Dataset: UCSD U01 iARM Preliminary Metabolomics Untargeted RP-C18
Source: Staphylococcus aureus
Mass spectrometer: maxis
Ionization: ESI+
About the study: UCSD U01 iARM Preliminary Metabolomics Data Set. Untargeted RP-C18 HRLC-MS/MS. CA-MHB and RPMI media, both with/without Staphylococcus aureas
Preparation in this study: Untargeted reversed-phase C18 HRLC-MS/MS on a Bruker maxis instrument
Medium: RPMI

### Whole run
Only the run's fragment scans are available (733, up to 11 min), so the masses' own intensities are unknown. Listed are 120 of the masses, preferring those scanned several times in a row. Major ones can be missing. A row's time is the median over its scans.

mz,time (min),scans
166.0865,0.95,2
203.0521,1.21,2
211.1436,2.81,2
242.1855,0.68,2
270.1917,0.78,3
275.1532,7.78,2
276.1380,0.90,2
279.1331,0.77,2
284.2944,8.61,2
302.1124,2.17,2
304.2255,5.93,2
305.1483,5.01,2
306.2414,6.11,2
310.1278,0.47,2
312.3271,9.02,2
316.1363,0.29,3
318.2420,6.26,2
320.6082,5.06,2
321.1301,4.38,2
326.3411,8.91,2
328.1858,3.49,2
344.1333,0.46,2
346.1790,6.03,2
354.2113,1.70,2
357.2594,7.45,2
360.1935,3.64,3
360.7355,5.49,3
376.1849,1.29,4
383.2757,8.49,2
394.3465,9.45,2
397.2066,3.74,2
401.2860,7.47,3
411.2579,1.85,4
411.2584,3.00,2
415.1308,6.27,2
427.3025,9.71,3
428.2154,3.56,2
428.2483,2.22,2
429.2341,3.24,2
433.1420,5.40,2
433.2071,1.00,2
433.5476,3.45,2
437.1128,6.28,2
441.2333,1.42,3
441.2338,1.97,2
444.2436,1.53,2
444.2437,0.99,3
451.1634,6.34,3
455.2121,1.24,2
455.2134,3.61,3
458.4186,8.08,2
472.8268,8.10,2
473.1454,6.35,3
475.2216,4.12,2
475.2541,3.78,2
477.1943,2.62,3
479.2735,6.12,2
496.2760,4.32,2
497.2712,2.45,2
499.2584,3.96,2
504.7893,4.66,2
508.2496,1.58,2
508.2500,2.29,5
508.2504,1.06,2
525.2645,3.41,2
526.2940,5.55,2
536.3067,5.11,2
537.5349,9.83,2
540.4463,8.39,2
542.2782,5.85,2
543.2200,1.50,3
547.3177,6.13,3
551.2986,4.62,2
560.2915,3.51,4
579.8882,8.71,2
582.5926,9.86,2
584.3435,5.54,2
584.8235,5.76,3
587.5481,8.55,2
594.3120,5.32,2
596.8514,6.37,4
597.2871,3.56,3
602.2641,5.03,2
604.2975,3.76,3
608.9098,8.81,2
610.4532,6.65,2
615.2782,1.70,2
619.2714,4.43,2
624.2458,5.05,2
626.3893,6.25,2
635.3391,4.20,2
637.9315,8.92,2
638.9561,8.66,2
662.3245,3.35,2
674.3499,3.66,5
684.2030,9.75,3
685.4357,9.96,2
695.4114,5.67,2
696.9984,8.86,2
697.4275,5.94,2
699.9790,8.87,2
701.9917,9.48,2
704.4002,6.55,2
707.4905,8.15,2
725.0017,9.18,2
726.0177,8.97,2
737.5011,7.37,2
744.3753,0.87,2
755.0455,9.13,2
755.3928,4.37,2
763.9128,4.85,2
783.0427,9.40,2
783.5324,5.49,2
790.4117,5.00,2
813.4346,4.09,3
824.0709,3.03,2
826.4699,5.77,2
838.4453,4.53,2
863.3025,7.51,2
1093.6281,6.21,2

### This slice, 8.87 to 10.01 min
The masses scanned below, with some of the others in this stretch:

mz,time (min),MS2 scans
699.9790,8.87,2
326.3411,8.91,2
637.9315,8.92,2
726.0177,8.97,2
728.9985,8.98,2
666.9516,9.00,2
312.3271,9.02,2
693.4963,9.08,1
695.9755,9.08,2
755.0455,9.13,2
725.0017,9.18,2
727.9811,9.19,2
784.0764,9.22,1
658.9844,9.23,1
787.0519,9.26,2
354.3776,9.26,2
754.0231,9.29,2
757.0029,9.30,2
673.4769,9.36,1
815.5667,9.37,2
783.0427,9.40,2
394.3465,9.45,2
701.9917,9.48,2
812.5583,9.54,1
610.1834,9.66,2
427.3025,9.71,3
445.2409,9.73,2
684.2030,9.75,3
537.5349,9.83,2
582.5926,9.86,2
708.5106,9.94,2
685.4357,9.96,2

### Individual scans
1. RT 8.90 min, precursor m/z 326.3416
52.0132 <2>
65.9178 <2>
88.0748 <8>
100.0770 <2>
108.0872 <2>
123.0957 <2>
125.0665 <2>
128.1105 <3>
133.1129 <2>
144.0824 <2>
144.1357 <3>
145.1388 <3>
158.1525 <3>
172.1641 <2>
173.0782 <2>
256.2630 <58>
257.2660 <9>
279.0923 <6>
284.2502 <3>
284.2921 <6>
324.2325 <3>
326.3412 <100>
Tentatively amylamine-C16:0, CCCCCCCCCCCCCCCC(=O)NCCCCC or a related isomer (C21H43NO, [M+H]+). (p = 0.58). Class: Fatty Acyls.
Peaks:
326.3412 = C21H44NO+ (precursor)
256.2630 = C16H34NO+
100.0770 = C5H10NO+
88.0748 = C4H10NO+

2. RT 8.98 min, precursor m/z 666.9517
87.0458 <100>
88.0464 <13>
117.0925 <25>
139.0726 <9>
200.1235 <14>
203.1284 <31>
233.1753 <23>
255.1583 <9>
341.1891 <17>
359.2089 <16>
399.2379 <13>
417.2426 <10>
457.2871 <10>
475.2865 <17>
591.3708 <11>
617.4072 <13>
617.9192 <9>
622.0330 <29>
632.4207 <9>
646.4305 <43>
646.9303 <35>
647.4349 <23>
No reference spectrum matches. No confident formula. Fragments with one fitting formula: 87.0458 C4H7O2+.

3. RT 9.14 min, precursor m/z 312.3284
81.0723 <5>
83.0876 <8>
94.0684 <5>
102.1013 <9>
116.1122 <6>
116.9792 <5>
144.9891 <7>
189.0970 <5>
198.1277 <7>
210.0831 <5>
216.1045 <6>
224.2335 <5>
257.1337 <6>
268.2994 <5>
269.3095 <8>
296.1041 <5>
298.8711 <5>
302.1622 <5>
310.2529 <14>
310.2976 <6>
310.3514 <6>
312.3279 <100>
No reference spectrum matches. No confident formula. Fragments with one fitting formula: 102.1013 C4H12N3+, 83.0876 C6H11+.

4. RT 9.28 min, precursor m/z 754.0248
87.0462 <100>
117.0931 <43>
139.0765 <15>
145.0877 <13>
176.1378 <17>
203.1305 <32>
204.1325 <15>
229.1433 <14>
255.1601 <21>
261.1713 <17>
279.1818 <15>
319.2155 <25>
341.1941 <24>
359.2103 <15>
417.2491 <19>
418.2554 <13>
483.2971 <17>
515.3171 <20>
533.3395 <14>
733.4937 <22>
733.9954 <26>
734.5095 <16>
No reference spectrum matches. No confident formula. Fragments with one fitting formula: 117.0931 C6H13O2+, 87.0462 C4H7O2+.

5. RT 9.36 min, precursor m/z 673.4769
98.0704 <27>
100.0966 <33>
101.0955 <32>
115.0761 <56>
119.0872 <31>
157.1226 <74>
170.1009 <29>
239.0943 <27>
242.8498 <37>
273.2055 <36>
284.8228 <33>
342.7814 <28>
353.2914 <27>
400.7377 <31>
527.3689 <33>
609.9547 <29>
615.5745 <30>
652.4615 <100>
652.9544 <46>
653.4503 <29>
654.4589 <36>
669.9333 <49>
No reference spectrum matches. No confident formula.

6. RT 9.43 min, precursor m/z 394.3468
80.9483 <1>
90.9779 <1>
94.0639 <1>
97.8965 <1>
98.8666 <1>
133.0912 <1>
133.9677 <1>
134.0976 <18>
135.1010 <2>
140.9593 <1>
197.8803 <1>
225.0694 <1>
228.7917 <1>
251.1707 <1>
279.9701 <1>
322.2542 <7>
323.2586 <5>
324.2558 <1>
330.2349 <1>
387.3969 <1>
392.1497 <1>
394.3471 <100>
Ion C28H44N+, likely [M+H]+ of C28H43N; structure open. A better scan would help confirm this. (p = 0.92).
Peaks:
394.3471 = C28H44N+ (precursor)
322.2542 = C23H32N+
134.0976 = C9H12N+

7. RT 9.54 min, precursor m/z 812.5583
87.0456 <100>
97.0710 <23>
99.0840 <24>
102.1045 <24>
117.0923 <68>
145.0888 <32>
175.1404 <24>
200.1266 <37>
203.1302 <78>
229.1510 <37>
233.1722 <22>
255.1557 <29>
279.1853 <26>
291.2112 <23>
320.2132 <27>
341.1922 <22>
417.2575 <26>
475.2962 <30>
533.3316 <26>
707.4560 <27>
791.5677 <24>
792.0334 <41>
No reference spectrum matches. No confident formula. Fragments with one fitting formula: 102.1045 C4H12N3+, 87.0456 C4H7O2+.

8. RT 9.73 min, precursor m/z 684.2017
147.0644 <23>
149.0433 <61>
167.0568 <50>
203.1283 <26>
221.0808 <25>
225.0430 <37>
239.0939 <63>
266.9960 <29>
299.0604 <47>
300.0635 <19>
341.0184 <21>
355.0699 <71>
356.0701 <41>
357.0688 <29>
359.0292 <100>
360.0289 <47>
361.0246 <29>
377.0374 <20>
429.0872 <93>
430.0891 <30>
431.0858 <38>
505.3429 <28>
Reads as siloxane background ion. A better scan would help confirm this. (p = 0.90)

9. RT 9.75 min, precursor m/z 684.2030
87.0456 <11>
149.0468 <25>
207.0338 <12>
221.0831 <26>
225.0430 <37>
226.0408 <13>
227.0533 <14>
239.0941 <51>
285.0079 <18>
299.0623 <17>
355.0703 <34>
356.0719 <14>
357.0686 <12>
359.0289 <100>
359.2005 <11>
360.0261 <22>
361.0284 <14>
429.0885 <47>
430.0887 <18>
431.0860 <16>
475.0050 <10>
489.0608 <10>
Reads as siloxane background ion. (p = 0.95)

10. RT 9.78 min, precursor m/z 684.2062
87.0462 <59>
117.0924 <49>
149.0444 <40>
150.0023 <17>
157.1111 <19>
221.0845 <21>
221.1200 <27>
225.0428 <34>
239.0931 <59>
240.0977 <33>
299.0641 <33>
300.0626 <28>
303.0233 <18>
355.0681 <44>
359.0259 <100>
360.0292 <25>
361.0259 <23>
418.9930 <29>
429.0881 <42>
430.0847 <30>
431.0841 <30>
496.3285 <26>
Reads as siloxane background ion. A better scan would help confirm this. (p = 0.88)

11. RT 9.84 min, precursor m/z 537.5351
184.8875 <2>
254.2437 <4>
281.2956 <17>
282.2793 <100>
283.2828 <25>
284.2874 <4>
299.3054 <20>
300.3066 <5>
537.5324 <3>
Tentatively N-[2-(hexadecanoylamino)ethyl]hexadecanamide, CCCCCCCCCCCCCCCC(=O)NCCNC(=O)CCCCCCCCCCCCCCC or a related isomer (C34H68N2O2, [M+H]+). (p = 0.66). Class: Fatty Acyls.
Peaks:
537.5324 = C34H69N2O2+ (precursor)
299.3054 = C18H39N2O+
282.2793 = C18H36NO+
281.2956 = C18H37N2+

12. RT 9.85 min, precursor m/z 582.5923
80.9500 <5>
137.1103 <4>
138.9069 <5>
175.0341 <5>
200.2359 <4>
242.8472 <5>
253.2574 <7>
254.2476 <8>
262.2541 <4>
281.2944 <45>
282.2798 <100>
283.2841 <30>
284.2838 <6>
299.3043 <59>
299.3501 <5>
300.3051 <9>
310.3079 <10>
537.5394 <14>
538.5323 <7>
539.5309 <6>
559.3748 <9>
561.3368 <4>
Tentatively N-[2-(hexadecanoylamino)ethyl]octadecanamide, CCCCCCCCCCCCCCCCCC(=O)NCCNC(=O)CCCCCCCCCCCCCCC or a related isomer (C36H72N2O2, [M+NH4]+). A better scan would help confirm this. (p = 0.65).
Peaks:
538.5323 = C33H68N3O2+
537.5394 = C34H69N2O2+
299.3043 = C18H39N2O+
282.2798 = C18H36NO+
281.2944 = C18H37N2+
262.2541 = C18H32N+
254.2476 = C16H32NO+
200.2359 = C13H30N+

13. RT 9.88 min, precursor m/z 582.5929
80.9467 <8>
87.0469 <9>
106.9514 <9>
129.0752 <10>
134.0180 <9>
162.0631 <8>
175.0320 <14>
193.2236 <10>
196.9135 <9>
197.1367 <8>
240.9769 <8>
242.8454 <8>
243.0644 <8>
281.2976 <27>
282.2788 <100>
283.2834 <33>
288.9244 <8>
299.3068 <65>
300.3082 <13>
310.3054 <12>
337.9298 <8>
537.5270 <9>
Tentatively N-[2-(hexadecanoylamino)ethyl]octadecanamide, CCCCCCCCCCCCCCCCCC(=O)NCCNC(=O)CCCCCCCCCCCCCCC or a related isomer (C36H72N2O2, [M+NH4]+). A better scan would help confirm this. (p = 0.65).
Peaks:
299.3068 = C18H39N2O+
282.2788 = C18H36NO+
281.2976 = C18H37N2+

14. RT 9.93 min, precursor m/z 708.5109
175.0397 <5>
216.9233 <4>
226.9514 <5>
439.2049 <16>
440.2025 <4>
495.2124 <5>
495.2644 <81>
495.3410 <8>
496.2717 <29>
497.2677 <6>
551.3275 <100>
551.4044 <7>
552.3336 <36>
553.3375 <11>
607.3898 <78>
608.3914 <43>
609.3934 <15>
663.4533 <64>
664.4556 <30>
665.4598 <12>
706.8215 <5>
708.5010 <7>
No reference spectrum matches. Formula candidates: C37H76NO7P2+, score 0.12. Precursor loses C2H7N to 663.4533.

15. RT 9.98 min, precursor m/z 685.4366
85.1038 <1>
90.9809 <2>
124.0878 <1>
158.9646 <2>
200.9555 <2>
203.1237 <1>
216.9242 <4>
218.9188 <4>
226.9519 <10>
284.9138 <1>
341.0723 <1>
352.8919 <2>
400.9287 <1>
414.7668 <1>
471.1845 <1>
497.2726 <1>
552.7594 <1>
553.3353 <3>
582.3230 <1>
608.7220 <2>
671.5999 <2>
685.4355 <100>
Composition C42H63NaO4P+; not identified further. Another ion of the same compound would help confirm this.

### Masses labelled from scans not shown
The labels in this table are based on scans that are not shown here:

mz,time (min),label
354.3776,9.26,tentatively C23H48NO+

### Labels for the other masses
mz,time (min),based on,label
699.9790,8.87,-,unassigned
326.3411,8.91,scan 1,"tentatively amylamine-C16:0 or an isomer, C21H43NO [M+H]+, usually a lab contaminant"
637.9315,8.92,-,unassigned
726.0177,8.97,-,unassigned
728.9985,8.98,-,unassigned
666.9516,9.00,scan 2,unassigned
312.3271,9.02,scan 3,unassigned
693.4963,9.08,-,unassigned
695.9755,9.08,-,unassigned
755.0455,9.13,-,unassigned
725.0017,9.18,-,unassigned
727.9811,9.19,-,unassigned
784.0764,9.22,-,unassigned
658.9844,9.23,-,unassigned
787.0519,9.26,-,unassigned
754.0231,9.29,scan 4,unassigned
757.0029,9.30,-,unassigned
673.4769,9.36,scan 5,unassigned
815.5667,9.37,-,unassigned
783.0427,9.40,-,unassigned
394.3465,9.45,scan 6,probably C28H43N [M+H]+
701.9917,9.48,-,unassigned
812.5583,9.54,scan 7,unassigned
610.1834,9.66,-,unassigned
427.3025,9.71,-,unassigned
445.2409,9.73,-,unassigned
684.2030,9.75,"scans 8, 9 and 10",probably a siloxane background ion
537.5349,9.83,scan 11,"tentatively N-[2-(hexadecanoylamino)ethyl]hexadecanamide or an isomer, C34H68N2O2 [M+H]+, usually a lab contaminant"
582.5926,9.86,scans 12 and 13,"tentatively N-[2-(hexadecanoylamino)ethyl]octadecanamide or an isomer, C36H72N2O2 [M+NH4]+, usually a lab contaminant"
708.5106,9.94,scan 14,unassigned
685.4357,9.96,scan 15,probably C42H63NaO4P+